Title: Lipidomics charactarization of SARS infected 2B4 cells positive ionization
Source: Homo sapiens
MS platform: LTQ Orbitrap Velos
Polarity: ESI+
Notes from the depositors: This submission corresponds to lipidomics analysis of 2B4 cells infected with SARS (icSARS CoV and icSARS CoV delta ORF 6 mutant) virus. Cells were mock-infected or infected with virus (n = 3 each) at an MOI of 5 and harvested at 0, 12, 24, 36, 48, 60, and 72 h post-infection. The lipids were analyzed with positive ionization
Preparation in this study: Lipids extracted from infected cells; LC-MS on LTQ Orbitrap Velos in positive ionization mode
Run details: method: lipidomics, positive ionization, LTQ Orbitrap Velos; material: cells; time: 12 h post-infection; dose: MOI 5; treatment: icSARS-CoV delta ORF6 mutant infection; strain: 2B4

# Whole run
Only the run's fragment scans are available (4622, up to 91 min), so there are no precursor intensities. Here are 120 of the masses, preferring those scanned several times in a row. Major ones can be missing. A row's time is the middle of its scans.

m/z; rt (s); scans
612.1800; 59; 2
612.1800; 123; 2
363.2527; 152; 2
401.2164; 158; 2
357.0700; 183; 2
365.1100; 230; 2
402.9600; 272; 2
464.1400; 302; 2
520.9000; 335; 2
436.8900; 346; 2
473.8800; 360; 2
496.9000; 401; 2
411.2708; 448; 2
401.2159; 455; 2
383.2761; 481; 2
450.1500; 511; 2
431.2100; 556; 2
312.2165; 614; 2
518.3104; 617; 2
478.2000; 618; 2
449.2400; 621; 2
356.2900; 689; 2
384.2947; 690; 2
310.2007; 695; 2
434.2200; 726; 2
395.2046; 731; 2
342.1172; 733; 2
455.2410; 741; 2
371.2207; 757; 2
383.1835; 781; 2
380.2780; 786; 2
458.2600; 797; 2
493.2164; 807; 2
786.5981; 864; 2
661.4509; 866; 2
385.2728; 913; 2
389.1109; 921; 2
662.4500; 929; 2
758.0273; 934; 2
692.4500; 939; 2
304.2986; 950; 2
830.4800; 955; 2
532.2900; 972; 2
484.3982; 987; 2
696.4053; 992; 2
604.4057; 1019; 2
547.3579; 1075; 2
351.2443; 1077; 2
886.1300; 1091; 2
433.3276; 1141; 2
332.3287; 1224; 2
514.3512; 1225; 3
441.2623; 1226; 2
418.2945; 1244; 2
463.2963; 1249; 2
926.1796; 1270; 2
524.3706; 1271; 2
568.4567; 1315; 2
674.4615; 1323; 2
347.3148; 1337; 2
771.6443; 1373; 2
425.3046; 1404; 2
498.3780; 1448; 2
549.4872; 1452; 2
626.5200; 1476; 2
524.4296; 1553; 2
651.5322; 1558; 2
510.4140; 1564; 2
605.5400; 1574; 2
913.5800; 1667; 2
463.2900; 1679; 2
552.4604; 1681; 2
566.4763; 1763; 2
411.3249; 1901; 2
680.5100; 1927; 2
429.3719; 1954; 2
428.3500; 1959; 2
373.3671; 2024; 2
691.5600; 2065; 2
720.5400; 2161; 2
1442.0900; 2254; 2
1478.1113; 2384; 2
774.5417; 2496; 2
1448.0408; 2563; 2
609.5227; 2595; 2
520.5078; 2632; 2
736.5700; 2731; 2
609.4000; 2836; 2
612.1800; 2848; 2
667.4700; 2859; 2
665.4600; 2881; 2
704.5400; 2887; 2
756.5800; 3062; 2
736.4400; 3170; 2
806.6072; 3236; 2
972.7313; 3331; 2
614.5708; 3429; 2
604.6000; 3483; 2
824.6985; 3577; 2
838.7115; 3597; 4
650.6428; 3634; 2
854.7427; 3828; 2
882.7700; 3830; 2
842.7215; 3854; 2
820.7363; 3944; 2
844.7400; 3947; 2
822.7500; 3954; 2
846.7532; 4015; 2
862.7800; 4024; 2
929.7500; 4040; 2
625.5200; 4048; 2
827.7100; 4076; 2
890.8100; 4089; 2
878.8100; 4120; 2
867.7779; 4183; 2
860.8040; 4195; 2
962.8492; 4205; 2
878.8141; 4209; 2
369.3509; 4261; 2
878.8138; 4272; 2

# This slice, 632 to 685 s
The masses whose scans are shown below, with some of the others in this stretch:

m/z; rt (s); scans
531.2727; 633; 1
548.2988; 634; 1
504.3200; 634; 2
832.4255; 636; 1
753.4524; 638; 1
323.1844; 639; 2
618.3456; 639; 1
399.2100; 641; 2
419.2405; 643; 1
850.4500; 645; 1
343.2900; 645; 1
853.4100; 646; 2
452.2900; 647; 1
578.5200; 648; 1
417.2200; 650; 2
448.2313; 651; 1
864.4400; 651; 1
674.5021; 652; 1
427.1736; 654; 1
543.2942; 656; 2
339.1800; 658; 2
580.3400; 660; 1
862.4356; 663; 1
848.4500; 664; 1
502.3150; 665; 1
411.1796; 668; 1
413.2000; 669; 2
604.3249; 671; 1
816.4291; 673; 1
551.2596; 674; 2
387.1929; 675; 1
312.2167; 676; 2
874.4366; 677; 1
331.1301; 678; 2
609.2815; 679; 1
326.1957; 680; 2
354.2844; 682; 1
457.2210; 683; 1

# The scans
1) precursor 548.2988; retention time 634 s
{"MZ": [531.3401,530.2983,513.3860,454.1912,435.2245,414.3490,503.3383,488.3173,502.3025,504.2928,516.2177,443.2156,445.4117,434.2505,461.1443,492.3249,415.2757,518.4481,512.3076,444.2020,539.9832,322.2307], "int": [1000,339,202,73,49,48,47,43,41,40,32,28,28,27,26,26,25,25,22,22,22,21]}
Ion formula probably C33H42NO6+. A better scan would help confirm this. Much of the strong signal is not assigned to this ion.

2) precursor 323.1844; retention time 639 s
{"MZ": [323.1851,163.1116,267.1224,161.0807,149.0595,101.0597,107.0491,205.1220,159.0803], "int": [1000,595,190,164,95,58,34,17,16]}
Ion formula probably C18H27O5+. Confidence 0.60.
Peak formulas, by exact mass: 323.1851 = C18H27O5+ precursor; 267.1224 = C14H19O5+ (C4H8 lost); 163.1116 = C11H15O+; 161.0807 = C7H13O4+; 149.0595 = C9H9O2+; 107.0491 = C7H7O+; 101.0597 = C5H9O2+
Structure candidates for C18H26O5 [M+H]+, most likely first: CC(C)(C)c1cc(CCC(=O)OCC2(CO)COC2)ccc1O (in silico): 14%; something else: 86%

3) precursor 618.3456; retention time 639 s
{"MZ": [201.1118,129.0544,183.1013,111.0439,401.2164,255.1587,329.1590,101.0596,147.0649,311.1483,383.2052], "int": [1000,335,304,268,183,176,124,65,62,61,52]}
[M+NH4]+ of C30H48O12: (AA-BD)3 cyclic, O=C1CCCCC(=O)OCCCCOC(=O)CCCCC(=O)OCCCCOC(=O)CCCCC(=O)OCCCCO1, or an isomer much like it. Confidence 0.93.
Peak formulas, by exact mass: 401.2164 = C20H33O8+; 383.2052 = C20H31O7+; 329.1590 = C16H25O7+; 311.1483 = C16H23O6+; 255.1587 = C14H23O4+; 201.1118 = C10H17O4+; 183.1013 = C10H15O3+; 147.0649 = C6H11O4+; 129.0544 = C6H9O3+; 111.0439 = C6H7O2+; 101.0596 = C5H9O2+
Structure candidates for C30H48O12 [M+NH4]+, most likely first: (AA-BD)3 cyclic, O=C1CCCCC(=O)OCCCCOC(=O)CCCCC(=O)OCCCCOC(=O)CCCCC(=O)OCCCCO1: 41%; something else: 59%

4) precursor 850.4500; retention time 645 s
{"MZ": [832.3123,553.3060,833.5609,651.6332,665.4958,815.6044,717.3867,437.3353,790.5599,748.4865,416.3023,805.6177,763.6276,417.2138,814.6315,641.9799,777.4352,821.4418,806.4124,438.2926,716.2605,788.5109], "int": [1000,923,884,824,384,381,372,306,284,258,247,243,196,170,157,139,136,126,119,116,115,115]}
Ion formula probably C42H69NNaO15+. A better scan would help confirm this. Much of the strong signal is not assigned to this ion.

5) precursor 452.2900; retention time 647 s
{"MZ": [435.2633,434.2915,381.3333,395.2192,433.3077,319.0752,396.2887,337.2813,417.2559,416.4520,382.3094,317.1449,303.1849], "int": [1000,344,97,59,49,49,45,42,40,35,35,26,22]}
Ion formula probably C27H38N3O3+. A better scan would help confirm this. Confidence 0.73.
Peak formulas, by exact mass: 435.2633 = C27H35N2O3+ (NH3 lost); 396.2887 = C26H38NO2+ (CN2O lost)

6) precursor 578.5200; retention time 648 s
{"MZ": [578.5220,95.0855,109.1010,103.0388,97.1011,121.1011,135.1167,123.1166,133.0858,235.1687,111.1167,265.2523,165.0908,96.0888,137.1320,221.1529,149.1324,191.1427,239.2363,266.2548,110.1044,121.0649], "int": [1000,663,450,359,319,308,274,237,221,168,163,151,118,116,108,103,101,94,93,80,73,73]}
Small ions: 149.1324 C11H17+, 137.1320 C10H17+, 135.1167 C10H15+, 133.0858 C6H13O3+, 123.1166 C9H15+, 121.1011 C9H13+, 121.0649 C8H9O+, 111.1167 C8H15+, 109.1010 C8H13+, 103.0388 C4H7O3+, 97.1011 C7H13+, 95.0855 C7H11+. Formula: undetermined. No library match.

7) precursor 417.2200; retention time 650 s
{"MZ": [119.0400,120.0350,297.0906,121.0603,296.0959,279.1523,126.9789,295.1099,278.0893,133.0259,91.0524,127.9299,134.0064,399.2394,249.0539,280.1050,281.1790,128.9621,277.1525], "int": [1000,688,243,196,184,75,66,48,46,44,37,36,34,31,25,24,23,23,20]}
Ranked ion formulas (unconfirmed): C23H33N2O3S+, score 0.12. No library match.

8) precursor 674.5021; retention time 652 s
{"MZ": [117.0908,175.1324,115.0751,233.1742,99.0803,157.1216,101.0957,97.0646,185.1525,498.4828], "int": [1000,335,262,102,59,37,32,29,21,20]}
Likely PPG (11), CC(O)COC(C)COC(C)COC(C)COC(C)COC(C)COC(C)COC(C)COC(C)COC(C)COC(C)CO (C33H68O12, [M+NH4]+). Confidence 0.70. Likely class: Organooxygen compounds.
Peak formulas, by exact mass: 233.1742 = C12H25O4+; 175.1324 = C9H19O3+; 117.0908 = C6H13O2+; 115.0751 = C6H11O2+; 99.0803 = C6H11O+
Structure candidates for C33H68O12 [M+NH4]+, most likely first: PPG (11), CC(O)COC(C)COC(C)COC(C)COC(C)COC(C)COC(C)COC(C)COC(C)COC(C)COC(C)CO: 70%; something else: 30%

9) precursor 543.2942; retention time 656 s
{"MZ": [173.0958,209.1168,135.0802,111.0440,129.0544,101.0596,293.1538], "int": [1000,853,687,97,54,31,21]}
Ion formula probably C31H43O8+. Confidence 0.70.
Peak formulas, by exact mass: 209.1168 = C12H17O3+; 173.0958 = C12H13O+; 135.0802 = C9H11O+; 129.0544 = C6H9O3+; 111.0440 = C6H7O2+

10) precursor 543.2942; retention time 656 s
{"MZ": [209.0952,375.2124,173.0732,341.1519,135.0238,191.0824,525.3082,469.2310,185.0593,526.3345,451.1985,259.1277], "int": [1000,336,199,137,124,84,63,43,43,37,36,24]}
Ion formula probably C31H43O8+. A better scan would help confirm this. Confidence 0.69.
Peak formulas, by exact mass: 209.0952 = C15H13O+; 185.0593 = C12H9O2+

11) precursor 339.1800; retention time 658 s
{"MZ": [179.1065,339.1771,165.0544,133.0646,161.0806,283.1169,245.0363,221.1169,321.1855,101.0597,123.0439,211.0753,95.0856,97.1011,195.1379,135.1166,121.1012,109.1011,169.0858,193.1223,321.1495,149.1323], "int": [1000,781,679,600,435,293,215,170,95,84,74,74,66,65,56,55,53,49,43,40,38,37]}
Mass differences fit C4H8 to 283.1169. Ranked ion formulas (unconfirmed): C18H27O6+, score 0.55. Under C18H27O6+: assigned product ions: 283.1169 C14H19O6+, 221.1169 C13H17O3+, 195.1379 C12H19O2+, 179.1065 C11H15O2+, 169.0858 C9H13O3+, 165.0544 C9H9O3+, 161.0806 C7H13O4+, 135.1166 C10H15+, 133.0646 C9H9O+, 123.0439 C7H7O2+, 121.1012 C9H13+, 109.1011 C8H13+, 101.0597 C5H9O2+, 97.1011 C7H13+, 95.0856 C7H11+. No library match.

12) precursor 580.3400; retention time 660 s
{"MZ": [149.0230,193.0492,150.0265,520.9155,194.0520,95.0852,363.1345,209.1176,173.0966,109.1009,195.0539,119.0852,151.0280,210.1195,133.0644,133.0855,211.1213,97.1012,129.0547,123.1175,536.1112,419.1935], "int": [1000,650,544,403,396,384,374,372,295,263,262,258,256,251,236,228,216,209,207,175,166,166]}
Small ions: 129.0547 C6H9O3+, 119.0852 C9H11+, 109.1009 C8H13+, 97.1012 C7H13+, 95.0852 C7H11+. Formula: undetermined. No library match.

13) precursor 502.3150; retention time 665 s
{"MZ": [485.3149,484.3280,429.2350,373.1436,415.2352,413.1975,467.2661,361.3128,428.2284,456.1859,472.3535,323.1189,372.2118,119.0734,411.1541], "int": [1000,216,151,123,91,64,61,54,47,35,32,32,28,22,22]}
Ranked ion formulas (unconfirmed): C29H44NO6+, score 0.12. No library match.

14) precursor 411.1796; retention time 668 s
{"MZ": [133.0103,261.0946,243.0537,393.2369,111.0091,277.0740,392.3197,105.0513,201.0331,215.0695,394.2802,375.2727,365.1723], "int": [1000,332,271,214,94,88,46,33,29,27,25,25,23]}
Formula: undetermined. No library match.

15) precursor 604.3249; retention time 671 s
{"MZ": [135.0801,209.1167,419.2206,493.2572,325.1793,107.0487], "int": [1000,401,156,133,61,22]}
Likely CC(C)(c1ccc(O)cc1)c1ccc(OCC(O)COc2ccc(C(C)(C)c3ccc(OCC(O)CO)cc3)cc2)cc1 (C36H42O7, [M+NH4]+). Confidence 0.75. Likely class: Benzene and substituted derivatives.
Peak formulas, by exact mass: 493.2572 = C30H37O6+; 419.2206 = C27H31O4+; 325.1793 = C21H25O3+; 209.1167 = C12H17O3+ (piece *C(C)(C)c1ccc(OCC(O)CO)cc1); 135.0801 = C9H11O+ (piece *C(C)(C)c1ccc(O)cc1)
Structure candidates for C36H42O7 [M+NH4]+, most likely first: CC(C)(c1ccc(O)cc1)c1ccc(OCC(O)COc2ccc(C(C)(C)c3ccc(OCC(O)CO)cc3)cc2)cc1: 75%; CC(C)(c1ccc(OCC(O)CO)cc1)c1ccc(Oc2ccc(C(C)(C)c3ccc(OCC(O)CO)cc3)cc2)cc1: 4%; something else: 21%

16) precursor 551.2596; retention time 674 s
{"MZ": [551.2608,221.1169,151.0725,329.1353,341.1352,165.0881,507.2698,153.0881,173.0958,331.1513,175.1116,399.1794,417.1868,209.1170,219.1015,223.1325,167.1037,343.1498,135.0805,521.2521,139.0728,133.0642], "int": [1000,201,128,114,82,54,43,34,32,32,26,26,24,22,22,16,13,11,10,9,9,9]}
Ion formula probably C30H40NaO8+. A better scan would help confirm this. Confidence 0.74.
Peak formulas, by exact mass: 551.2608 = C30H40NaO8+ precursor; 521.2521 = C29H38NaO7+ (CH2O lost); 507.2698 = C29H40NaO6+ (CO2 lost); 417.1868 = C21H30NaO7+; 399.1794 = C23H27O6+; 343.1498 = C18H24NaO5+; 341.1352 = C18H22NaO5+; 331.1513 = C17H24NaO5+; 329.1353 = C17H22NaO5+; 223.1325 = C13H19O3+; 221.1169 = C13H17O3+; 219.1015 = C13H15O3+; 209.1170 = C12H17O3+; 175.1116 = C12H15O+; 173.0958 = C12H13O+; 167.1037 = C8H16NaO2+; 165.0881 = C8H14NaO2+; 153.0881 = C7H14NaO2+; 151.0725 = C7H12NaO2+; 139.0728 = C6H12NaO2+; 135.0805 = C9H11O+; 133.0642 = C9H9O+

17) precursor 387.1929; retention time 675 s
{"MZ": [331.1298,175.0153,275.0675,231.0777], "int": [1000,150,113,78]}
Mass differences fit C4H8 to 331.1298. Ranked ion formulas (unconfirmed): C19H32O6P+, score 0.19. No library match.

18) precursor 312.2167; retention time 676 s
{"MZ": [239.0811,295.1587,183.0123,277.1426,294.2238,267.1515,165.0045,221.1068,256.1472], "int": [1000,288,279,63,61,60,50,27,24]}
Ion formula probably C17H30NO4+. Much of the strong signal is not assigned to this ion.

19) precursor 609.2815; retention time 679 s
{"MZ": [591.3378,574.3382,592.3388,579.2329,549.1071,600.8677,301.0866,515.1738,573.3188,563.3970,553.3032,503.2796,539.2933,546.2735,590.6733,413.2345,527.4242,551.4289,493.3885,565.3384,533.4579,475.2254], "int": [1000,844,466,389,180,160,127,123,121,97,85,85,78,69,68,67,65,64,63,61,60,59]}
Ion formula probably C36H42NaO7+. Another ion of the same compound would help confirm this.

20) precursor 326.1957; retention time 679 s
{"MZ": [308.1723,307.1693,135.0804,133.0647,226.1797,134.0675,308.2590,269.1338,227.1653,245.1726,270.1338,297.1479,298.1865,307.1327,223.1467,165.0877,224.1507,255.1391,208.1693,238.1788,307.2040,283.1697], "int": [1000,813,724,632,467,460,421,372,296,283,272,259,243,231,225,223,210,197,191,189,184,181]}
Composition C17H28NO5+; not identified further. A better scan would help confirm this.

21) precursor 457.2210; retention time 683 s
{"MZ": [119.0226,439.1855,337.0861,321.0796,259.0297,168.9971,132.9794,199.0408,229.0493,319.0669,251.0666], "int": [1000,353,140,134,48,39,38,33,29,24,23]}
Ion formula probably C26H33O7+. Another ion of the same compound would help confirm this. Much of the strong signal is not assigned to this ion.

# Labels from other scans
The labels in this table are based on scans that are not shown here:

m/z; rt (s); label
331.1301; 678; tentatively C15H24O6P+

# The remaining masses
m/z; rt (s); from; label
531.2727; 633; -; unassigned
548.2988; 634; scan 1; tentatively C33H42NO6+ (the spectrum may be mixed)
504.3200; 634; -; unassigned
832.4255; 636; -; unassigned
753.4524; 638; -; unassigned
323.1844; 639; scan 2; tentatively C18H27O5+
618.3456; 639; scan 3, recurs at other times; (AA-BD)3 cyclic or an isomer, C30H48O12 [M+NH4]+, usually a lab contaminant (perhaps background, or a peak's tail)
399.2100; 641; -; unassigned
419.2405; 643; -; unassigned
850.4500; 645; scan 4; tentatively C42H69NNaO15+ (the spectrum may be mixed)
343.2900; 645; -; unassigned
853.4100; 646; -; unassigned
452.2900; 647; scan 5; tentatively C27H38N3O3+
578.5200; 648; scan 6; unassigned
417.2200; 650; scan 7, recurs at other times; unassigned (perhaps background, or a peak's tail)
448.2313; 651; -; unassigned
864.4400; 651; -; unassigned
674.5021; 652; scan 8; likely PPG (11), C33H68O12 [M+NH4]+, usually a lab contaminant
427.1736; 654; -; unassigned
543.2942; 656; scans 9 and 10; tentatively C31H43O8+
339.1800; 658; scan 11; unassigned
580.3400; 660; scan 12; unassigned
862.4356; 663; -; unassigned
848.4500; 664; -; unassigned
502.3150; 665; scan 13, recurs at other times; unassigned (perhaps background, or a peak's tail)
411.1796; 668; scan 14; unassigned
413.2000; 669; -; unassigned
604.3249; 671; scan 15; likely CC(C)(c1ccc(O)cc1)c1ccc(OCC(O)COc2ccc(C(C)(C)c3ccc(OCC(O)CO)cc3)cc2)cc1, C36H42O7 [M+NH4]+, usually a lab contaminant
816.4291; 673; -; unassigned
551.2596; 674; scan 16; tentatively C30H40NaO8+
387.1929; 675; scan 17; unassigned
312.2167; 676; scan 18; tentatively C17H30NO4+ (the spectrum may be mixed)
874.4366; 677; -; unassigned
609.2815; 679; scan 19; tentatively C36H42NaO7+
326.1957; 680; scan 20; probably C17H28NO5+
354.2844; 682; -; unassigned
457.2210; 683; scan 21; tentatively C26H33O7+ (the spectrum may be mixed)